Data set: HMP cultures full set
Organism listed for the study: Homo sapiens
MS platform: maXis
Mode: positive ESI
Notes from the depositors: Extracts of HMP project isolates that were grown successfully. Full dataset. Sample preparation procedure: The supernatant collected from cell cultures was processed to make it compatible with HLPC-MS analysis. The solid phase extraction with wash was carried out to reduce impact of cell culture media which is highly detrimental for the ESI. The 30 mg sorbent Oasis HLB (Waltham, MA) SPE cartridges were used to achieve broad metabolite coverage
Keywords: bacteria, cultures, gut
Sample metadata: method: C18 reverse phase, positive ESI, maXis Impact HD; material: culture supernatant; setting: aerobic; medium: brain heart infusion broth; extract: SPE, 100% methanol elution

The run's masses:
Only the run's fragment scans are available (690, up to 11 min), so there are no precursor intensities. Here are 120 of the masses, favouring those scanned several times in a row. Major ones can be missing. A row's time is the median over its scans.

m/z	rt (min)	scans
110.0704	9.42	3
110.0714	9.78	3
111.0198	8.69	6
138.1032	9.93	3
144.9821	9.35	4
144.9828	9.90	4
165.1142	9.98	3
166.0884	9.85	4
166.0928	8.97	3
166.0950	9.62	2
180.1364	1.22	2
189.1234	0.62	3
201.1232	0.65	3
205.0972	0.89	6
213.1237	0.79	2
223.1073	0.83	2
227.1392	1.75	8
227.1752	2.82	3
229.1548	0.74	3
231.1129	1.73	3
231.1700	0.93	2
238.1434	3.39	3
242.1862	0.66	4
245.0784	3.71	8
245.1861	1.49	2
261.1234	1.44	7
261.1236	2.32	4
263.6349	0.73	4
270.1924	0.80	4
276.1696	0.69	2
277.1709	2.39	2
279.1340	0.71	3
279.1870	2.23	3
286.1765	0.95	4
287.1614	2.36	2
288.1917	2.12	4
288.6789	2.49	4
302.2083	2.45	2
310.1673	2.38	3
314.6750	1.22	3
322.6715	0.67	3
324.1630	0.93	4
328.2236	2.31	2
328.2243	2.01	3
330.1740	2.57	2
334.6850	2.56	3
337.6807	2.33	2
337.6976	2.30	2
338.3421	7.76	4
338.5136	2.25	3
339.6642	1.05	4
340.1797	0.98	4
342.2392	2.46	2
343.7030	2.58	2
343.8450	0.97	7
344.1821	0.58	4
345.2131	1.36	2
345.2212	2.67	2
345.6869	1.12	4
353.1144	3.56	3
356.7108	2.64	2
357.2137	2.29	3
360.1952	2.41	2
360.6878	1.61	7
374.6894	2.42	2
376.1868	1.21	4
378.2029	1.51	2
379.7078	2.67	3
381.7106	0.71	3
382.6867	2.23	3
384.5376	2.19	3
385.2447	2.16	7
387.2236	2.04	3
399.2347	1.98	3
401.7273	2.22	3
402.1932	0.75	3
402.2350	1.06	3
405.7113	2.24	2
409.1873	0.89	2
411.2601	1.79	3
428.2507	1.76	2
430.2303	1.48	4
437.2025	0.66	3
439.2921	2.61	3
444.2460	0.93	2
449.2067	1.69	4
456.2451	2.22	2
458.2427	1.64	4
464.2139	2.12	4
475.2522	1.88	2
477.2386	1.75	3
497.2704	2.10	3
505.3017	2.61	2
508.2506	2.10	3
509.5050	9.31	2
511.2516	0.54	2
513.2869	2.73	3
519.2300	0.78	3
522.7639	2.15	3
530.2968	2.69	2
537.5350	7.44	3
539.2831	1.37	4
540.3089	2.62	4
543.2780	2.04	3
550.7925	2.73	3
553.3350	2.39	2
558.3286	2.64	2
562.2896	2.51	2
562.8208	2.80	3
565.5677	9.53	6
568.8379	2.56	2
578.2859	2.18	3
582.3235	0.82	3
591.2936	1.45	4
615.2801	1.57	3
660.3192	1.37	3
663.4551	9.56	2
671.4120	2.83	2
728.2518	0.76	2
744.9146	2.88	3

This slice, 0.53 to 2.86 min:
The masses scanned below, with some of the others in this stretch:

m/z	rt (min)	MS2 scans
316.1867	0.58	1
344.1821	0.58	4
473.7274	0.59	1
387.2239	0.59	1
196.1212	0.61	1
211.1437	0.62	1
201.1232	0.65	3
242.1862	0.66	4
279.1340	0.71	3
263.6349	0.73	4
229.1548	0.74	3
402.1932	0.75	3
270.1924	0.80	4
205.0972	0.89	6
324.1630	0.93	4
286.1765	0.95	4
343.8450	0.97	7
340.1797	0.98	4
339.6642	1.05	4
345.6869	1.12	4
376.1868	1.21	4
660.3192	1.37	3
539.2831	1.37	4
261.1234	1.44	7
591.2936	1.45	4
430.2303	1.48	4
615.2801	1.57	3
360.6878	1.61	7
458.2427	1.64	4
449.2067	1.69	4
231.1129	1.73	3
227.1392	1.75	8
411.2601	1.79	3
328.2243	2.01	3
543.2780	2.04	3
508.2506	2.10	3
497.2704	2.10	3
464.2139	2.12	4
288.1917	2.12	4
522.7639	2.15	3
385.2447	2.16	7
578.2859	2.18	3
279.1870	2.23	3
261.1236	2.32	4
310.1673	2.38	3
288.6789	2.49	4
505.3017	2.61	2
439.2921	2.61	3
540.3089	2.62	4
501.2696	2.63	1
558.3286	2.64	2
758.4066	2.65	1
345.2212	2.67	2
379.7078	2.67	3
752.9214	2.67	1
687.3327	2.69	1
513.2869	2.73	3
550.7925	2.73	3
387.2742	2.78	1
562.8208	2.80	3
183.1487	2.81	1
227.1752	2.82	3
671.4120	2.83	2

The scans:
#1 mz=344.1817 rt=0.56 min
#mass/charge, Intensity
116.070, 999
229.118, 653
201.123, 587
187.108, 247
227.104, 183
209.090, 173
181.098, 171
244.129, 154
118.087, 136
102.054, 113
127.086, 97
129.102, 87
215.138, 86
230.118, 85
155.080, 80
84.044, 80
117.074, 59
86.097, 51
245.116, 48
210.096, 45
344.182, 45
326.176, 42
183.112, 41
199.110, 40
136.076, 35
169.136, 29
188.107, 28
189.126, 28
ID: Tentatively Val-Glu-Pro, CC(C)C(N)C(=O)NC(CCC(=O)O)C(=O)N1CCCC1C(=O)O or a related isomer (C15H25N3O6, [M+H]+). Confidence 0.61. Class: Carboxylic acids and derivatives.
Peak assignments: m/z 84.044 C4H6NO+; m/z 86.097 C5H12N+; m/z 102.054 C4H8NO2+; m/z 116.070 C5H10NO2+; m/z 118.087 C5H12NO2+; m/z 127.086 C6H11N2O+; m/z 129.102 C6H13N2O+; m/z 183.112 C9H15N2O2+; m/z 187.108 C8H15N2O3+; m/z 199.110 C14H15O+; m/z 201.123 C9H17N2O3+; m/z 209.090 C10H13N2O3+; m/z 215.138 C10H19N2O3+; m/z 227.104 C13H13N3O+•; m/z 229.118 C10H17N2O4+; m/z 230.118 C14H16NO2+; m/z 244.129 C10H18N3O4+; m/z 344.182 C15H26N3O6+ (precursor)

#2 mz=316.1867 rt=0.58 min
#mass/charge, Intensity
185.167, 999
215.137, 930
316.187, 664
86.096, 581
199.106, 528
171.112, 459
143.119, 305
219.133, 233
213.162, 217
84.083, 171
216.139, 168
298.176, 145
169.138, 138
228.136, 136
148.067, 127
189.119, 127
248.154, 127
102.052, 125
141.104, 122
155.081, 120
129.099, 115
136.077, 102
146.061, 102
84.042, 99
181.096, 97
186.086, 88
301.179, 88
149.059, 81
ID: Ion formula probably C14H26N3O5+. Confidence 0.66.
Peak assignments: m/z 86.096 C5H12N+; m/z 149.059 C9H9O2+; m/z 155.081 C7H11N2O2+; m/z 171.112 C8H15N2O2+; m/z 181.096 C9H13N2O2+; m/z 186.086 C7H12N3O3+; m/z 199.106 C9H15N2O3+; m/z 215.137 C10H19N2O3+; m/z 219.133 C9H19N2O4+ (loss of C5H7NO); m/z 298.176 C14H24N3O4+ (loss of H2O); m/z 316.187 C14H26N3O5+ (precursor)

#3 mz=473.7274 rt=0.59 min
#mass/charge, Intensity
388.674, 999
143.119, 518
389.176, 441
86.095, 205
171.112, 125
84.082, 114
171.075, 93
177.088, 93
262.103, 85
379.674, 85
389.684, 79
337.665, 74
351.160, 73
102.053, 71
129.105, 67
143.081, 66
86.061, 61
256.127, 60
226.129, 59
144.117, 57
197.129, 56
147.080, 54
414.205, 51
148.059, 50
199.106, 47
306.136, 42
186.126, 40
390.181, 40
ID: Fragments with one fitting formula: 86.095 C5H12N+, 86.061 C4H8NO+, 84.082 C5H10N+. Often a marker: 86.095 (leucine or isoleucine immonium); isomers are possible. Formula: undetermined. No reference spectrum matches.

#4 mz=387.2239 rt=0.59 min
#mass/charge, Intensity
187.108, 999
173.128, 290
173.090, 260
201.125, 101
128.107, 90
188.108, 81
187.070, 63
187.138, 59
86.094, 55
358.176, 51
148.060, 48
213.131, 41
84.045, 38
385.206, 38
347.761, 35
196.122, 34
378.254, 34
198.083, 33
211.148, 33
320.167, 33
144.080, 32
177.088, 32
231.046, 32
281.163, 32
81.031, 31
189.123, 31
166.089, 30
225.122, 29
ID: Ion formula probably C22H31N2O4+. Confidence 0.60.
Peak assignments: m/z 128.107 C7H14NO+; m/z 148.060 C5H10NO4+; m/z 173.090 C7H13N2O3+; m/z 173.128 C8H17N2O2+; m/z 187.070 C7H11N2O4+; m/z 187.108 C8H15N2O3+; m/z 201.125 C14H17O+

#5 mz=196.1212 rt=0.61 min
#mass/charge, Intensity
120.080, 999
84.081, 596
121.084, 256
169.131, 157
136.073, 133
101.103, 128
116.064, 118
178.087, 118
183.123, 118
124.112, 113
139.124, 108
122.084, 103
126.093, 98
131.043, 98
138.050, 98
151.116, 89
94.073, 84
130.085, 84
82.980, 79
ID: Fragments with one fitting formula: 124.112 C8H14N+. Formula: undetermined. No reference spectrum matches.

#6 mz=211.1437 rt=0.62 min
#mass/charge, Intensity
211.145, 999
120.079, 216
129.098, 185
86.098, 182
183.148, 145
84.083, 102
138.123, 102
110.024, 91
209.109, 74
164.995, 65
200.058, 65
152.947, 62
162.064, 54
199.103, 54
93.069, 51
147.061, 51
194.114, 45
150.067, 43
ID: Ion C11H19N2O2+, likely [M+H]+ of C11H18N2O2; structure open.

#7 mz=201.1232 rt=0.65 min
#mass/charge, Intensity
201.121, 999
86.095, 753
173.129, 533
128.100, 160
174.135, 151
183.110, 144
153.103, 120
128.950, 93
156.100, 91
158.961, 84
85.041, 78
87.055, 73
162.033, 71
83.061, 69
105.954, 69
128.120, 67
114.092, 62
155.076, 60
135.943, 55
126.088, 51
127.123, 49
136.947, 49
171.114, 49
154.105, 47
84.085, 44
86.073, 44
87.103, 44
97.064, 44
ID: Mass differences fit CO to 173.129. Fragments with one fitting formula: 127.123 C7H15N2+, 87.055 C3H7N2O+, 83.061 C4H7N2+. Formula: undetermined. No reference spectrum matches.

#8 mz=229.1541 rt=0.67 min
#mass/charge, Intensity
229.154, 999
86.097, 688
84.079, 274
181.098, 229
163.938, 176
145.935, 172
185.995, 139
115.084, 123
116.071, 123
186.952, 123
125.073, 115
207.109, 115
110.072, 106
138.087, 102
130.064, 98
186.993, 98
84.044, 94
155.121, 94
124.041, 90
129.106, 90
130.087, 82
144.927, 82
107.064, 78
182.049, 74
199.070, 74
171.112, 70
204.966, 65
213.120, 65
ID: Ion C11H21N2O3+, likely [M+H]+ of C11H20N2O3; structure open.

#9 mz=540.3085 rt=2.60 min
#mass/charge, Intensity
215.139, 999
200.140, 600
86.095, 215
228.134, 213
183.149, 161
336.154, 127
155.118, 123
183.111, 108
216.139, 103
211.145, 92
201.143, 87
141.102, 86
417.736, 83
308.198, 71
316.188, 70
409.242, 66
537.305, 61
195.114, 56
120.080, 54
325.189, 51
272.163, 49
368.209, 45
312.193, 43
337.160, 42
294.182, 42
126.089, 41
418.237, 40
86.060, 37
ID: Fragments with one fitting formula: 155.118 C8H15N2O+, 86.095 C5H12N+. Often a marker: 86.095 (leucine or isoleucine immonium); isomers are possible. Formula: undetermined. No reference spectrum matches.

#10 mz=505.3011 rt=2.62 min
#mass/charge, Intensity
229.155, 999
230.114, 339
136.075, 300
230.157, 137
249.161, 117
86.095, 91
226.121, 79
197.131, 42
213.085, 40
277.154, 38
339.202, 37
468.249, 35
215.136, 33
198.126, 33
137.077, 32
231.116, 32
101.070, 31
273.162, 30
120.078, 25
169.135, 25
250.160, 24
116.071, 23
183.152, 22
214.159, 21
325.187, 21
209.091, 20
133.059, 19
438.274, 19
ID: Ion C26H41N4O6+, likely [M+H]+ of C26H40N4O6; structure open. Confidence 0.88.
Peak assignments: m/z 86.095 C5H12N+; m/z 136.075 C8H10NO+; m/z 197.131 C15H17+; m/z 229.155 C11H21N2O3+; m/z 249.161 C14H21N2O2+

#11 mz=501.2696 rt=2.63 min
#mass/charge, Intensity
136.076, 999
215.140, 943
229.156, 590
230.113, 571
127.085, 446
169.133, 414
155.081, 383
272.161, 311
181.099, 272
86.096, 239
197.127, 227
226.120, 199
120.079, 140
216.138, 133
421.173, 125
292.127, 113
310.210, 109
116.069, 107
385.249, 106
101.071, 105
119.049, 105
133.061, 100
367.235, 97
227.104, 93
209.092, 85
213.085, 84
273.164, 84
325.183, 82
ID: Fragments with one fitting formula: 136.076 C8H10NO+, 116.069 C5H10NO2+, 101.071 C4H9N2O+, 86.096 C5H12N+. Often a marker: 136.076 (tyrosine immonium), 86.096 (leucine or isoleucine immonium); isomers are possible. Formula: undetermined. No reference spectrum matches.

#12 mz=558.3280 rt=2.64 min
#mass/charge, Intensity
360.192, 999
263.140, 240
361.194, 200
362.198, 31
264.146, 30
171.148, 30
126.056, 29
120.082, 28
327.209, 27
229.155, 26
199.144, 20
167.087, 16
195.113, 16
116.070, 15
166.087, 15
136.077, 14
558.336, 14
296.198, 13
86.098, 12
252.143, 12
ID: [M+H]+ of C29H43N5O6; probably CC(C)C(N)C(=O)NC(C(=O)N1CCCC1C(=O)N1CCCC1C(=O)NC(Cc1ccccc1)C(=O)O)C(C)C or a near isomer. Confidence 0.78. Class: Polypeptides.
Peak assignments: m/z 360.192 C19H26N3O4+

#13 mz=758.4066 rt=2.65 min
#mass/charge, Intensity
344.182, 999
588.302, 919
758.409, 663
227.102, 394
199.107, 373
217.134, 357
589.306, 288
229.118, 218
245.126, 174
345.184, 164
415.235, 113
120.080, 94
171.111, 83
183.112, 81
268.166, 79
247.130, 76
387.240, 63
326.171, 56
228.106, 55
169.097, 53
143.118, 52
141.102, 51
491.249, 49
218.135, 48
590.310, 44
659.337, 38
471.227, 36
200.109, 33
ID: Ion C37H56N7O10+, likely [M+H]+ of C37H55N7O10; structure open. Confidence 0.87. Class: Carboxylic acids and derivatives.
Possible structures for C37H55N7O10 [M+H]+ (probability): 22% CC(NC(=O)C(N)C(C)C)C(=O)N1CCCC1C(=O)NC(Cc1ccccc1)C(=O)N1CCCC1C(=O)NC(CCC(=O)O)C(=O)NC(C(=O)O)C(C)C (in silico); 78% other
Peak assignments: m/z 120.080 C8H10N+; m/z 141.102 C7H13N2O+; m/z 143.118 C7H15N2O+; m/z 169.097 C8H13N2O2+; m/z 183.112 C9H15N2O2+; m/z 199.107 C9H15N2O3+; m/z 217.134 C13H17N2O+; m/z 268.166 C13H22N3O3+; m/z 758.409 C37H56N7O10+ (precursor)

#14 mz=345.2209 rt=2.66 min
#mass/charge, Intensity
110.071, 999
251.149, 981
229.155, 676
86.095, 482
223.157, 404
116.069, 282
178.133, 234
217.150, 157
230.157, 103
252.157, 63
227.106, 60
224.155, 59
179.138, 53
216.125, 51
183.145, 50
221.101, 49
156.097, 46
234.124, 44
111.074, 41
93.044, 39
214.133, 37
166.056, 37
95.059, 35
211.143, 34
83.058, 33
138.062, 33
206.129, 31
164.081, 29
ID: Likely magnesium adduct ion: MgC13H34N2O5Na+. Confidence 0.51.

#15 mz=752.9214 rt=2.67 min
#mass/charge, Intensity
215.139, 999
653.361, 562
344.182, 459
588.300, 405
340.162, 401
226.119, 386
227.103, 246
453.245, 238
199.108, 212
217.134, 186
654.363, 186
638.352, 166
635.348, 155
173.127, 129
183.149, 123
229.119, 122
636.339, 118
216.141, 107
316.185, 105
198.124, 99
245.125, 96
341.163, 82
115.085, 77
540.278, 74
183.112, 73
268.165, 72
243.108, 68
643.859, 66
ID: Fragments with one fitting formula: 115.085 C5H11N2O+. Formula: undetermined. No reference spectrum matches.

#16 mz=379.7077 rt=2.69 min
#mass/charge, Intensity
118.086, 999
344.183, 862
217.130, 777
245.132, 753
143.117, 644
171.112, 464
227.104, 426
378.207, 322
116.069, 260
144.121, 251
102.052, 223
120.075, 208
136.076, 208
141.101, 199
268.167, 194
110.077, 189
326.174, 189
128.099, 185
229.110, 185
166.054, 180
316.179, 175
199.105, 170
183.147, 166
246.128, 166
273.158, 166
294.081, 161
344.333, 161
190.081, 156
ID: Fragments with one fitting formula: 118.086 C5H12NO2+, 116.069 C5H10NO2+. Formula: undetermined. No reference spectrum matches.

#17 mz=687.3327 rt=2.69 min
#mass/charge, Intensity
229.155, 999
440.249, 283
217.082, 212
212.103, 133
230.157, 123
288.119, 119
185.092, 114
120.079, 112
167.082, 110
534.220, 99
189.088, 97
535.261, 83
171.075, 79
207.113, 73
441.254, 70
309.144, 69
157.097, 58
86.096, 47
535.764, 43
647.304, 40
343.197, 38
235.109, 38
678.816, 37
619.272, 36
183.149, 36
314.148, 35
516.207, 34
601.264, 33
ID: Ranked ion formulas (unconfirmed): C32H51N2O14+ 0.09. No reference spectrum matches.

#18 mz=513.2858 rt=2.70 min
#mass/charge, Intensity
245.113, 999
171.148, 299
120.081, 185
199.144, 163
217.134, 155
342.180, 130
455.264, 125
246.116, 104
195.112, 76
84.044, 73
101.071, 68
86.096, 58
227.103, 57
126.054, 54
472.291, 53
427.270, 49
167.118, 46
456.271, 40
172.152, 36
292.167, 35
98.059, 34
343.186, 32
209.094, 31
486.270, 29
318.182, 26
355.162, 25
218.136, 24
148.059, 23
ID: Fragments with one fitting formula: 120.081 C8H10N+, 101.071 C4H9N2O+, 86.096 C5H12N+. Often a marker: 120.081 (phenylalanine immonium); isomers are possible. Formula: undetermined. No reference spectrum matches.

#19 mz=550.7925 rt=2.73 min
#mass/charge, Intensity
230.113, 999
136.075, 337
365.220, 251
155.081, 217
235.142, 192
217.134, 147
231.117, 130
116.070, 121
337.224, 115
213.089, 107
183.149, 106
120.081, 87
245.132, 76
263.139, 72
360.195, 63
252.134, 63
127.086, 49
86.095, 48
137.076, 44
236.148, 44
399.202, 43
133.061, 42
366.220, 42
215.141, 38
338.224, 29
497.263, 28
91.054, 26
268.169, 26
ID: Fragments with one fitting formula: 120.081 C8H10N+, 116.070 C5H10NO2+. Formula: undetermined. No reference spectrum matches.

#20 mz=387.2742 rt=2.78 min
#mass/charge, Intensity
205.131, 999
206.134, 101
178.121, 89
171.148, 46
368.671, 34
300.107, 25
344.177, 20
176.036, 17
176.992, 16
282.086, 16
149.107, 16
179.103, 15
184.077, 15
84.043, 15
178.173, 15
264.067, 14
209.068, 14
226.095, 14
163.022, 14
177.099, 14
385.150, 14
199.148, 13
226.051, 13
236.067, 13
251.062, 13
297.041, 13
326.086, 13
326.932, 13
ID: Ion formula probably C20H36N4NaO2+. Confidence 0.78.
Peak assignments: m/z 171.148 C9H19N2O+; m/z 205.131 C10H18N2NaO+

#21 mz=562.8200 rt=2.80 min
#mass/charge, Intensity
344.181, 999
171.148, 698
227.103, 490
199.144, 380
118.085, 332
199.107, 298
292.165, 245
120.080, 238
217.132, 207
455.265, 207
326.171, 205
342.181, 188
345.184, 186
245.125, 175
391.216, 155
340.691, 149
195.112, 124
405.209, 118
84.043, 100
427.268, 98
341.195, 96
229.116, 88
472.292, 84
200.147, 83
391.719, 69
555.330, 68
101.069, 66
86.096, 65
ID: Fragments with one fitting formula: 118.085 C5H12NO2+, 101.069 C4H9N2O+, 86.096 C5H12N+. Formula: undetermined. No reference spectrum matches.

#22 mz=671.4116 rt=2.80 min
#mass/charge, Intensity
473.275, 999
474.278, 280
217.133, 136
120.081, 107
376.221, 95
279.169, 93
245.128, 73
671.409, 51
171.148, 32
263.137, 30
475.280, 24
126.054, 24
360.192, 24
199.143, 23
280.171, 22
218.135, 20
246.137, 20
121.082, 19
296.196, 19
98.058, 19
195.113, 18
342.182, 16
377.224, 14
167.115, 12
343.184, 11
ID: Tentatively CC(C)CC(NC(=O)C(Cc1ccccc1)NC(=O)C1CCCN1C(=O)C1CCCN1C(=O)C(NC(=O)C(N)C(C)C)C(C)C)C(=O)O or a related isomer (C35H54N6O7, [M+H]+). Confidence 0.58. Class: Polypeptides.
Peak assignments: m/z 120.081 C8H10N+; m/z 217.133 C13H17N2O+; m/z 245.128 C14H17N2O2+; m/z 279.169 C15H23N2O3+; m/z 376.221 C20H30N3O4+; m/z 473.275 C25H37N4O5+; m/z 671.409 C35H55N6O7+ (precursor)

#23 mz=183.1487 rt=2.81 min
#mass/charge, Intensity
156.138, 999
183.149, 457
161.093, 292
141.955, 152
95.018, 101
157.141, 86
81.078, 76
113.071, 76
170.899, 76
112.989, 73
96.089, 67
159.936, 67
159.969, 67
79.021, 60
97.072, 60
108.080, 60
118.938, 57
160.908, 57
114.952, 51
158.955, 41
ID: Ion C10H19N2O+, likely [M+H]+ of C10H18N2O; structure open. Confidence 0.76.
Peak assignments: m/z 108.080 C7H10N+ (loss of C3H9NO); m/z 113.071 C5H9N2O+ (loss of C5H10); m/z 156.138 C9H18NO+ (loss of HCN); m/z 183.149 C10H19N2O+ (precursor)

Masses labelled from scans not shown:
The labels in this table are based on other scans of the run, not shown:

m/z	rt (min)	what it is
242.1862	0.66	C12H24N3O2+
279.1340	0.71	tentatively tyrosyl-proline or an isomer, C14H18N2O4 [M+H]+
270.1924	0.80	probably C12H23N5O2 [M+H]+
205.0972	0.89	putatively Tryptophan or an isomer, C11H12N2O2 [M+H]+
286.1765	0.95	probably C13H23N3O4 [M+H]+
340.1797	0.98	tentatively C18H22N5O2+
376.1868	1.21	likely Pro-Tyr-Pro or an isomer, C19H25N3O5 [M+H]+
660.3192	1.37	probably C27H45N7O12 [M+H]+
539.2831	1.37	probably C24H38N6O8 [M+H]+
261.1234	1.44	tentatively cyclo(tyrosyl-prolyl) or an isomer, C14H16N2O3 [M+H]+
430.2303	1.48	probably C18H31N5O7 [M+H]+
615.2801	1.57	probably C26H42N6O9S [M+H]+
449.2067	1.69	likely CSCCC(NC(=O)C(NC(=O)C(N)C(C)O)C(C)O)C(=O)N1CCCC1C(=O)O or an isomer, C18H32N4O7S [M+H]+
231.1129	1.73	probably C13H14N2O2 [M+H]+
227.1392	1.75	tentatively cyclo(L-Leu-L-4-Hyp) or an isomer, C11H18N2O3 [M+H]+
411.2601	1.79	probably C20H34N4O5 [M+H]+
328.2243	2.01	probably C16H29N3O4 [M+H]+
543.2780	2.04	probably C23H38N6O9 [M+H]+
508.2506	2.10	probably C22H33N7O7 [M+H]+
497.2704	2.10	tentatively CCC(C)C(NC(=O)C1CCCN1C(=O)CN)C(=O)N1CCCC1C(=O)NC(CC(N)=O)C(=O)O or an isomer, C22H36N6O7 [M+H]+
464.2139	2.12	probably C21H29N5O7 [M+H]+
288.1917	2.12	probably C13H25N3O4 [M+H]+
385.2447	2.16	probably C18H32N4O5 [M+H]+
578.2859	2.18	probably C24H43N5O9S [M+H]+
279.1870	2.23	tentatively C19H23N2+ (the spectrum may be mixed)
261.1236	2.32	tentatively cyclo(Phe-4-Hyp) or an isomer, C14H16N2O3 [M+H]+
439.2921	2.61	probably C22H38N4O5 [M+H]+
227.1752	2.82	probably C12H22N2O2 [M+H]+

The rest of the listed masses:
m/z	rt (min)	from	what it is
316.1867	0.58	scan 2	tentatively C14H26N3O5+
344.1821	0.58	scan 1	tentatively Val-Glu-Pro or an isomer, C15H25N3O6 [M+H]+
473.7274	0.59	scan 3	not assigned
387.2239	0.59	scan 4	tentatively C22H31N2O4+
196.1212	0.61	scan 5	not assigned
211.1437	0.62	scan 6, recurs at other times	probably C11H18N2O2 [M+H]+ (perhaps background, or a peak's tail)
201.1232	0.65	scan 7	not assigned
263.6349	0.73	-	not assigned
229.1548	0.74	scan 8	probably C11H20N2O3 [M+H]+
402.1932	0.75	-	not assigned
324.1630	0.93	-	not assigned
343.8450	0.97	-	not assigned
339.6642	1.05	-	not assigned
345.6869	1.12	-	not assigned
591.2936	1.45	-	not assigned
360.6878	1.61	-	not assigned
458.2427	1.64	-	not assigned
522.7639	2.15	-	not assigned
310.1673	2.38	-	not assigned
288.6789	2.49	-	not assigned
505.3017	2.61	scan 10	probably C26H40N4O6 [M+H]+
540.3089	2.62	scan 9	not assigned
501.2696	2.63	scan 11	not assigned
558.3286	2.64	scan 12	likely CC(C)C(N)C(=O)NC(C(=O)N1CCCC1C(=O)N1CCCC1C(=O)NC(Cc1ccccc1)C(=O)O)C(C)C or an isomer, C29H43N5O6 [M+H]+
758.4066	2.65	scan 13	probably C37H55N7O10 [M+H]+
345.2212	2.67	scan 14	probably a magnesium adduct ion
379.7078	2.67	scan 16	not assigned
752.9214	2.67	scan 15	not assigned
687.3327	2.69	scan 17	not assigned
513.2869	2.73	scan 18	not assigned
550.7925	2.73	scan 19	not assigned
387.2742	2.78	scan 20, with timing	probably [2M+Na]+ of the molecule that gives 183.1487 (C10H18N2O)
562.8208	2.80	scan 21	not assigned
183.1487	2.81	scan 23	probably C10H18N2O [M+H]+
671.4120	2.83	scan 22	tentatively CC(C)CC(NC(=O)C(Cc1ccccc1)NC(=O)C1CCCN1C(=O)C1CCCN1C(=O)C(NC(=O)C(N)C(C)C)C(C)C)C(=O)O or an isomer, C35H54N6O7 [M+H]+

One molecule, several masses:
- At 2.81 min, 2 masses probably come from one molecule, C10H18N2O: 183.1487 [M+H]+ and 387.2742 [2M+Na]+.